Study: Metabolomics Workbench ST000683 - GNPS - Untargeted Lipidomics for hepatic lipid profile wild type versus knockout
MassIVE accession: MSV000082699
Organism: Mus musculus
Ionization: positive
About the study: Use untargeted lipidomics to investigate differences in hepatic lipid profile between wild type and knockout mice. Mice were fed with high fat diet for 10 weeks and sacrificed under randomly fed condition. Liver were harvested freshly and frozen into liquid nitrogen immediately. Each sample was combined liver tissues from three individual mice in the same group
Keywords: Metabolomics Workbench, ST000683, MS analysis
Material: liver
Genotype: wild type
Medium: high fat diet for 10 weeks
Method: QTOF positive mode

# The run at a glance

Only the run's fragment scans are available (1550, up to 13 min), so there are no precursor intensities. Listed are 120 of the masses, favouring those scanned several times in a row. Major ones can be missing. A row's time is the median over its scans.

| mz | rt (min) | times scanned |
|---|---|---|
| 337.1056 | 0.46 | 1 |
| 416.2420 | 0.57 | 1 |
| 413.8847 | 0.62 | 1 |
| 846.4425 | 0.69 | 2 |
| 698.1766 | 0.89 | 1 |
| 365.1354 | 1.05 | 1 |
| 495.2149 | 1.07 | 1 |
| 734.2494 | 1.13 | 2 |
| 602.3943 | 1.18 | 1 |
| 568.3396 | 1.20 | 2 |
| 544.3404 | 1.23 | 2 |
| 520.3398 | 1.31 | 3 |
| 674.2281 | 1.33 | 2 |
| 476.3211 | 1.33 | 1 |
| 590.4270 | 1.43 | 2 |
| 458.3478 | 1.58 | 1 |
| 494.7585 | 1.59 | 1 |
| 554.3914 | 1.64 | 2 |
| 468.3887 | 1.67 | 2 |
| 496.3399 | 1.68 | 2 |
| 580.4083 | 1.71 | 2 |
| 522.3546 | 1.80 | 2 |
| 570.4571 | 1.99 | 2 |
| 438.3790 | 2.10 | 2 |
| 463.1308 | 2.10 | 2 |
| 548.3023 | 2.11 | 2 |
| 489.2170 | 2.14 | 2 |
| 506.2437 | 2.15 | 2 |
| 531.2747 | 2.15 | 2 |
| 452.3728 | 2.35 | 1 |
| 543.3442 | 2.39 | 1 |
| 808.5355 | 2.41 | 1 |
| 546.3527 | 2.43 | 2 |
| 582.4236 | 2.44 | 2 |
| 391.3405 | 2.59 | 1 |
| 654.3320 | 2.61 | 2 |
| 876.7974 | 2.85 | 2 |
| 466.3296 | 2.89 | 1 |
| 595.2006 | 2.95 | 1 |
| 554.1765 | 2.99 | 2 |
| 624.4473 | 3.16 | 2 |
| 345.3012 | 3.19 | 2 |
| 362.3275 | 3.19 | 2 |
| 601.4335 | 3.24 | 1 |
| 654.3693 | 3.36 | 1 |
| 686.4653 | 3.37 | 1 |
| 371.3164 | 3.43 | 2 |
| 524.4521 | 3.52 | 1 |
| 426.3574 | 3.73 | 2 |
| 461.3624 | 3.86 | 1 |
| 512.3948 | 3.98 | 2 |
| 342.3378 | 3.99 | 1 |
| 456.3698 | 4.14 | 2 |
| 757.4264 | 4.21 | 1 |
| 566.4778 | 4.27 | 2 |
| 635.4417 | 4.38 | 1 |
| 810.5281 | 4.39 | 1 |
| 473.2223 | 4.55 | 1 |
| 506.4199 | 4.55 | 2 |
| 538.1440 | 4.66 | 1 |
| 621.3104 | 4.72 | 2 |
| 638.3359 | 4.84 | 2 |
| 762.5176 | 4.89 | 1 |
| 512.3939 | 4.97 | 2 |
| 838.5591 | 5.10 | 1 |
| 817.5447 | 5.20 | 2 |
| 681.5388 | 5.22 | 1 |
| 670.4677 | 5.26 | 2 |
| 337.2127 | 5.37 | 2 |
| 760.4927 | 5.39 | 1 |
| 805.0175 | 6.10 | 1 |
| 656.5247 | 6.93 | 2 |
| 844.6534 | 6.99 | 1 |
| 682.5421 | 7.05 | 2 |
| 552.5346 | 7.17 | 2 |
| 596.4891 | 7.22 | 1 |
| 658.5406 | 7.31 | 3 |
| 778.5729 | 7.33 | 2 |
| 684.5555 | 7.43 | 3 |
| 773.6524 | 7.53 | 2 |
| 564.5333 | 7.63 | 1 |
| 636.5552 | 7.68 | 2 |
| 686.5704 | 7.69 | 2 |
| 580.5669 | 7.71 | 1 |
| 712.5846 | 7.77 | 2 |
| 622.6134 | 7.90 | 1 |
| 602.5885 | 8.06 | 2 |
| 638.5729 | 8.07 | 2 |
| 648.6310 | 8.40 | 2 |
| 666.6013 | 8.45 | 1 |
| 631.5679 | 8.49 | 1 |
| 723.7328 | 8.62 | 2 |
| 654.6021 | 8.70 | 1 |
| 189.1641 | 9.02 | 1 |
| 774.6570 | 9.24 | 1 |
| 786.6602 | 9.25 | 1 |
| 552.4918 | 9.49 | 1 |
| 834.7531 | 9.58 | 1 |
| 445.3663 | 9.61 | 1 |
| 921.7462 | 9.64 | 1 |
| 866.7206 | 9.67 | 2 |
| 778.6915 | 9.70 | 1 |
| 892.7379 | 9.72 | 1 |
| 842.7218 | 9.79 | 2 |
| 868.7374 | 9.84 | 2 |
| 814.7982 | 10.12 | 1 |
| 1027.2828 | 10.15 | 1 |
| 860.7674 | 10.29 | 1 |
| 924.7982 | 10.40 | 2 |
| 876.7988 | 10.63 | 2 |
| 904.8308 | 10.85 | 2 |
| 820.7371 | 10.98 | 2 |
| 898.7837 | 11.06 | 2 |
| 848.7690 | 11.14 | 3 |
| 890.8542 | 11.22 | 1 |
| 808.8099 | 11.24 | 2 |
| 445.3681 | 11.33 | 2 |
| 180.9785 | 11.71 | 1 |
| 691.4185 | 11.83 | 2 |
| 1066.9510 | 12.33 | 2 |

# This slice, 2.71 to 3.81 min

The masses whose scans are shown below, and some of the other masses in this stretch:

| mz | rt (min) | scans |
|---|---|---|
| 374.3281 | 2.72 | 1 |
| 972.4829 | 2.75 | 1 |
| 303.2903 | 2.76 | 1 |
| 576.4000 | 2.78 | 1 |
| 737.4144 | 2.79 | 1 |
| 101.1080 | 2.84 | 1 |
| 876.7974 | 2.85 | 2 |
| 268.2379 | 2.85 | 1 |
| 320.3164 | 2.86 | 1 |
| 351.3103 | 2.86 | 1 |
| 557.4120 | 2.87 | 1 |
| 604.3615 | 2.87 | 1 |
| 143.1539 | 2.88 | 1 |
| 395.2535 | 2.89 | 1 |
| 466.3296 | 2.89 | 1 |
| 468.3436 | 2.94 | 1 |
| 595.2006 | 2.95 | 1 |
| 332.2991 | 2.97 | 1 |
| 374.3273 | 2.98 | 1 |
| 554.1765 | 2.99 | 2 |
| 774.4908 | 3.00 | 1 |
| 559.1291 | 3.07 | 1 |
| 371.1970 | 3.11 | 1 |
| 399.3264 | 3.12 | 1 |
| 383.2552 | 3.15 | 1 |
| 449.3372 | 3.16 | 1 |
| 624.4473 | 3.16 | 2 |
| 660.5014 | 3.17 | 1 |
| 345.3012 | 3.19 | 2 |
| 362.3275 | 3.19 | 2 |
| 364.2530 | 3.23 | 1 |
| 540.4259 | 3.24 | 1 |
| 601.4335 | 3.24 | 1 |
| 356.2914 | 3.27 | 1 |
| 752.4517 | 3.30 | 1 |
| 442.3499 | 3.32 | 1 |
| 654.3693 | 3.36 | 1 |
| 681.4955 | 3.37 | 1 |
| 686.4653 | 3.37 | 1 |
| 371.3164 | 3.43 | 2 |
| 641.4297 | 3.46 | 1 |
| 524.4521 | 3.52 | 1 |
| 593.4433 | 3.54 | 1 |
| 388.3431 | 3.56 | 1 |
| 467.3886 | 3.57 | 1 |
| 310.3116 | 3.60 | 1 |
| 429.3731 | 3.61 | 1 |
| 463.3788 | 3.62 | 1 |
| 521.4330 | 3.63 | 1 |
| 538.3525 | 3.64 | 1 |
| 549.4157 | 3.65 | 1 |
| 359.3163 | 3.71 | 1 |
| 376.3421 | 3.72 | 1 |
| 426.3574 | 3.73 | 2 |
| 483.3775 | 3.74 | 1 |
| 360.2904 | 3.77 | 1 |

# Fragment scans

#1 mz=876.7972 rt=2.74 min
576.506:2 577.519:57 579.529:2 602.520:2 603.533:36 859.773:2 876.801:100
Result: triacylglycerol; TG 52:2; C55H102O6; [M+NH4]+. Only the total of carbons and double bonds is known.
Peaks:
m/z 577.519 C37H69O4+
m/z 603.533 C39H71O4+
m/z 876.801 precursor

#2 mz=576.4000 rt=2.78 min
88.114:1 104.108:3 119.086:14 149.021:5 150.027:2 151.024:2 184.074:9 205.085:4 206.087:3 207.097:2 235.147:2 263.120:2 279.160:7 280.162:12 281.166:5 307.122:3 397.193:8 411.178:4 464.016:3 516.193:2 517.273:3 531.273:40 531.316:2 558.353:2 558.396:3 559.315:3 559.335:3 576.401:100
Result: By mass alone: 119.086 C9H11+, 104.108 C5H14NO+.

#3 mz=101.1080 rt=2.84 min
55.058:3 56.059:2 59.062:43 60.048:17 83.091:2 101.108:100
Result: The ion is C5H13N2+. This scan alone may not settle the call.

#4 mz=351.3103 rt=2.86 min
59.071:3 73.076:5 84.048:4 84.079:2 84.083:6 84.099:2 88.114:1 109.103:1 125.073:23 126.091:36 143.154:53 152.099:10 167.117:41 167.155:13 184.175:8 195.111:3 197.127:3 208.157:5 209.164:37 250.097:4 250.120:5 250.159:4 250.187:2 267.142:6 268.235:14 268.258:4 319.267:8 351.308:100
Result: By mass alone: 167.155 C10H19N2+, 143.154 C8H19N2+, 73.076 C3H9N2+. Tentative formulas, best first: C20H39N4O+ 0.09.

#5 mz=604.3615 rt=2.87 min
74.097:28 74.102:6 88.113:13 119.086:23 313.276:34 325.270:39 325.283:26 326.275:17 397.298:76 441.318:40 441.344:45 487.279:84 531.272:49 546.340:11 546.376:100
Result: By mass alone: 119.086 C9H11+, 88.113 C5H14N+, 74.097 C4H12N+.

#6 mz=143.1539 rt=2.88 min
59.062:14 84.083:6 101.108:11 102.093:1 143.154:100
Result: Likely formula C8H18N2 ([M+H]+, ion C8H19N2+).

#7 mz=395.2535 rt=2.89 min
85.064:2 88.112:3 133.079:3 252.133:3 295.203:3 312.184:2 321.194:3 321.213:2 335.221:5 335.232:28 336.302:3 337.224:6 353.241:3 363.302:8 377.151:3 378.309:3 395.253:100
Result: Losses from the precursor: C2H4O2 to 335.232. By mass alone: 88.112 C5H14N+. Tentative formulas, best first: C21H35N2O5+ 0.14.

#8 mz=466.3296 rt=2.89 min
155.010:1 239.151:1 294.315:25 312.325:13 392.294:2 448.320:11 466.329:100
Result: Likely formula C23H48NO6P ([M+H]+, ion C23H49NO6P+). (p = 0.98).
Peaks:
m/z 294.315 C20H40N+
m/z 312.325 C20H42NO+
m/z 392.294 C20H43NO4P+ (loss of C3H6O2)
m/z 448.320 C23H47NO5P+ (loss of H2O)
m/z 466.329 precursor

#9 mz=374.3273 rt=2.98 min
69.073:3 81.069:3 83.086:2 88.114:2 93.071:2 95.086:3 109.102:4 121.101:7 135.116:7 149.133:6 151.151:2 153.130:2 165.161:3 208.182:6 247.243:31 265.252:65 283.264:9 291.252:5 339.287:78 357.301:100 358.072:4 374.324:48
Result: [M+NH4]+ of MG 18:1, C21H40O4. (p = 0.90).
Peaks:
m/z 109.102 C8H13+
m/z 121.101 C9H13+
m/z 149.133 C11H17+
m/z 247.243 C18H31+
m/z 265.252 C18H33O+
m/z 283.264 C18H35O2+ (loss of C3H9NO2)
m/z 291.252 C16H35O4+ (loss of C5H9N)
m/z 357.301 C21H41O4+ (loss of NH3)
m/z 374.324 precursor

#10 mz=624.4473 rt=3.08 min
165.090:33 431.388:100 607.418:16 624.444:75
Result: Likely formula C35H58O8 ([M+NH4]+, ion C35H62NO8+). (p = 1.00).
Peaks:
m/z 165.090 C10H13O2+
m/z 431.388 C29H51O2+
m/z 607.418 C35H59O8+ (loss of NH3)
m/z 624.444 precursor
Structure candidates for C35H58O8 [M+NH4]+, most likely first:
Cc1c(C)c2c(c(C)c1OC1OC(C(=O)O)C(O)C(O)C1O)CCC(C)(CCCC(C)CCCC(C)CCCC(C)C)O2 (in silico) 0.23
none of these 0.77

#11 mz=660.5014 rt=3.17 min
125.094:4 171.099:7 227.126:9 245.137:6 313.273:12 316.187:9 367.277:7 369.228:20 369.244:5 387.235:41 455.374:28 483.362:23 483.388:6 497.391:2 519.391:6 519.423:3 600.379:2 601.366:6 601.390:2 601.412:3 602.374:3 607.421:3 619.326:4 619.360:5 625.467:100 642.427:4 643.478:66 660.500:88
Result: Losses from the precursor: NH3 to 643.478, H2O + NH3 to 625.467.

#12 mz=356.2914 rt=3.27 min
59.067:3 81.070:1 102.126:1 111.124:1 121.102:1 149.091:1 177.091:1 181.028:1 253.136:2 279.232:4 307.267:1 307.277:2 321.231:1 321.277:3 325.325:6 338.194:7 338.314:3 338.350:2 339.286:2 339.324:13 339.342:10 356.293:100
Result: By mass alone: 121.102 C9H13+, 81.070 C6H9+.

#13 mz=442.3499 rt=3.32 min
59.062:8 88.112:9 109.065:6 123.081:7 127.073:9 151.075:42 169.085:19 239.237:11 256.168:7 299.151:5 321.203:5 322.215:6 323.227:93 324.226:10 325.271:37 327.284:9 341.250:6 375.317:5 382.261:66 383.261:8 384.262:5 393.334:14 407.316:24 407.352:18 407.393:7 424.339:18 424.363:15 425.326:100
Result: Losses from the precursor: NH3 to 425.326, H2O to 424.339. By mass alone: 123.081 C8H11O+, 88.112 C5H14N+.

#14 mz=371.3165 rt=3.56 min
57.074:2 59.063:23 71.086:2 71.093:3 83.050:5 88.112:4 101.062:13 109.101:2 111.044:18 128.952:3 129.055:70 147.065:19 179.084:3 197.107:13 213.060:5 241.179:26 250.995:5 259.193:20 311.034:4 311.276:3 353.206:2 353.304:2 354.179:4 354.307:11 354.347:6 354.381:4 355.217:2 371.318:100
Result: Likely formula C22H42O4 ([M+H]+, ion C22H43O4+). This scan alone may not settle the call. (p = 0.82).
Peaks:
m/z 83.050 C5H7O+
m/z 111.044 C6H7O2+
m/z 129.055 C6H9O3+
m/z 147.065 C6H11O4+
m/z 241.179 C14H25O3+
m/z 371.318 precursor
Structure candidates for C22H42O4 [M+H]+, most likely first:
Dioctyl adipate, CCCCCCCCOC(=O)CCCCC(=O)OCCCCCCCC 0.29
Di(2-ethylhexyl) adipate, CCCCC(CC)COC(=O)CCCCC(=O)OCC(CC)CCCC 0.17
none of these 0.54

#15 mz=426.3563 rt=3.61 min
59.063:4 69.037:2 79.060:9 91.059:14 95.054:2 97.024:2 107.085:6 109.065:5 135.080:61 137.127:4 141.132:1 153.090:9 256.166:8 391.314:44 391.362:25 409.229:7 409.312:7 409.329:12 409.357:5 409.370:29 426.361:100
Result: Tentative composition C25H48NO4+.

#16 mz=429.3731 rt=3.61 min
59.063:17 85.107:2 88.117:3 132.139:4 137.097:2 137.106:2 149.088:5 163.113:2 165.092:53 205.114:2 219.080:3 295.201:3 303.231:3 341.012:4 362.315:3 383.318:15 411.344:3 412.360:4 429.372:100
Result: By mass alone: 165.092 C10H13O2+, 132.139 C7H18NO+.

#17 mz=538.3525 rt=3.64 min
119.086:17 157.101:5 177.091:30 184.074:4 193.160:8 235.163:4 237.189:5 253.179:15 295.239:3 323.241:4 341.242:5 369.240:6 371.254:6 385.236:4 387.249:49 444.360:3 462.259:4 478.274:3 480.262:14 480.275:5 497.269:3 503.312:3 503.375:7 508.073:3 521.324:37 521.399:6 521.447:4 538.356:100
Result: By mass alone: 157.101 C12H13+, 119.086 C9H11+.

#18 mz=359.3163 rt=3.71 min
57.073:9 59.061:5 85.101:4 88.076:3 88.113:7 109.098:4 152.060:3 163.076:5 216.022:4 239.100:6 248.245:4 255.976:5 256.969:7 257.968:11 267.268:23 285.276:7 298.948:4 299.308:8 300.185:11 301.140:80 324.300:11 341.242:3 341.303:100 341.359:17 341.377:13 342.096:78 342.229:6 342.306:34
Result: Tentatively the lipid MG 18:0 (C21H42O4, [M+H]+).

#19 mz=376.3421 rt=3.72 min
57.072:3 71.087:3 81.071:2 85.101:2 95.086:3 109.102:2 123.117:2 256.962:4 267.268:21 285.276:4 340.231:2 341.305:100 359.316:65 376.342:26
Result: Appears at about the same time as scan 18, and the two masses fit one molecule, C21H42O4, as [M+H]+ there and [M+NH4]+ here. So this ion is probably C21H46NO4+.
Peaks:
m/z 267.268 C18H35O+
m/z 341.305 C21H41O3+ (loss of H2O + NH3)
m/z 359.316 C21H43O4+ (loss of NH3)
m/z 376.342 precursor

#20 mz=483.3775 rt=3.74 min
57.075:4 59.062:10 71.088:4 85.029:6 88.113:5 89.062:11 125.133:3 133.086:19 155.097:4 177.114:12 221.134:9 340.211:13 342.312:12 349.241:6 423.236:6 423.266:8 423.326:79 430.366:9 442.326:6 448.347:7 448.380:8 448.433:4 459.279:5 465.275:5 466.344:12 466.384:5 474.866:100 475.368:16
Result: By mass alone: 133.086 C6H13O3+, 88.113 C5H14N+, 85.029 C4H5O2+.

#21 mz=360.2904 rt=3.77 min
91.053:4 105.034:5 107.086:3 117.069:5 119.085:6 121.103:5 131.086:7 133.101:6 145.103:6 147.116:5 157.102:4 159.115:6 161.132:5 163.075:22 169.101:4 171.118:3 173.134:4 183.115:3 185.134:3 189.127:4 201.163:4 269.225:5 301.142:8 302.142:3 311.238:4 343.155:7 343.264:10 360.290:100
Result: The ion is C23H38NO2+. This scan alone may not settle the call. (p = 0.92).
Peaks:
m/z 91.053 C7H7+
m/z 105.034 C7H5O+
m/z 107.086 C8H11+
m/z 119.085 C9H11+
m/z 131.086 C10H11+
m/z 133.101 C10H13+
m/z 147.116 C11H15+
m/z 157.102 C12H13+
m/z 161.132 C12H17+
m/z 163.075 C10H11O2+
m/z 169.101 C13H13+
m/z 173.134 C13H17+
m/z 185.134 C14H17+
m/z 189.127 C13H17O+
m/z 201.163 C15H21+
m/z 269.225 C20H29+ (loss of C3H9NO2)
m/z 311.238 C22H31O+
m/z 343.264 C23H35O2+ (loss of NH3)
m/z 360.290 precursor

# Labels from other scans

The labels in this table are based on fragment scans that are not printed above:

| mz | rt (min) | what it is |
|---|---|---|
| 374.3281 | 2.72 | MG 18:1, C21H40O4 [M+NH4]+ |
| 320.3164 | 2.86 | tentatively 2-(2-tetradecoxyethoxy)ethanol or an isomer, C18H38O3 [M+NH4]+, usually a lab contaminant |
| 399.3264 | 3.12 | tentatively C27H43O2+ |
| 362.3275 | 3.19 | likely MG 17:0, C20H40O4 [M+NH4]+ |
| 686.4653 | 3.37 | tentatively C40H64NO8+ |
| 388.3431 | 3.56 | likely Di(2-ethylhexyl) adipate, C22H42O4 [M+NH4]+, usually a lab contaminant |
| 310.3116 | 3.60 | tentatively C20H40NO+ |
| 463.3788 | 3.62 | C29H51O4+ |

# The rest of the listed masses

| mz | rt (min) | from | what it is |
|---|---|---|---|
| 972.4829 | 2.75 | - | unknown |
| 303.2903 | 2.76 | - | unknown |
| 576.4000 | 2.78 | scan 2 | unknown |
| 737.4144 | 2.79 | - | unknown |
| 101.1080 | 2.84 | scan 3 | probably C5H13N2+ |
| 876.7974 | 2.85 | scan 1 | TG 52:2, C55H102O6 [M+NH4]+ |
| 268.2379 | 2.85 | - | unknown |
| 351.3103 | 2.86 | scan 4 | unknown |
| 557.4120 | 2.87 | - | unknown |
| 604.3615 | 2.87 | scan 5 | unknown |
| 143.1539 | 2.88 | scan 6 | probably C8H18N2 [M+H]+ |
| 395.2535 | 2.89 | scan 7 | unknown |
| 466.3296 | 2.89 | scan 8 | probably C23H48NO6P [M+H]+ |
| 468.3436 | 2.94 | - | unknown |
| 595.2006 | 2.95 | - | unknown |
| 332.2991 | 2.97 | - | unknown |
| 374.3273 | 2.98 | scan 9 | MG 18:1, C21H40O4 [M+NH4]+ |
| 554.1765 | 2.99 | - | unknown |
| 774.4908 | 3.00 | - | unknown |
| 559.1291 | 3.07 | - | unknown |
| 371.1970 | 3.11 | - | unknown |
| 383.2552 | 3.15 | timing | probably [M+K]+ of the molecule that gives 362.3275 (likely MG 17:0) |
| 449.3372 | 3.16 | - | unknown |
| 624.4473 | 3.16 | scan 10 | probably C35H58O8 [M+NH4]+ |
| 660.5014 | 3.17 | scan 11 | unknown |
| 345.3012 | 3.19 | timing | probably [M+H]+ of the molecule that gives 362.3275 (likely MG 17:0) |
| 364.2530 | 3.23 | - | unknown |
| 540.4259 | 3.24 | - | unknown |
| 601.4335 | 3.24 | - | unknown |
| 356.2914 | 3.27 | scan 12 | unknown |
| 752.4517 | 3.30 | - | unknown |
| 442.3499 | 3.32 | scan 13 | unknown |
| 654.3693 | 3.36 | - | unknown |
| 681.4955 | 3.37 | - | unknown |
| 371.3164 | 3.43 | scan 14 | probably C22H42O4 [M+H]+ |
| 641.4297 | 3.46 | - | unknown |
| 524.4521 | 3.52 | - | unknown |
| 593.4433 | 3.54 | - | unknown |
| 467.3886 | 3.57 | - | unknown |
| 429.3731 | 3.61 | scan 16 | unknown |
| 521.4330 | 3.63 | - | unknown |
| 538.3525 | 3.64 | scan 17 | unknown |
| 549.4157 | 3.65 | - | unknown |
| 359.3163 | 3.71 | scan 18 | tentatively MG 18:0, C21H42O4 [M+H]+ |
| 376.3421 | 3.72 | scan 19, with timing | probably [M+NH4]+ of the molecule that gives 359.3163 (tentatively MG 18:0) |
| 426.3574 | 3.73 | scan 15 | tentatively C25H48NO4+ |
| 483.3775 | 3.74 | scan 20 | unknown |
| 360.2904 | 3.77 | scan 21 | probably C23H38NO2+ |

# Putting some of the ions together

- At 3.19 min, 3 masses probably come from one molecule, likely MG 17:0 (C20H40O4): 362.3275 [M+NH4]+, 345.3012 [M+H]+ and 383.2552 [M+K]+.
- At 3.71 min, 2 masses probably come from one molecule, tentatively MG 18:0 (C21H42O4): 359.3163 [M+H]+ and 376.3421 [M+NH4]+.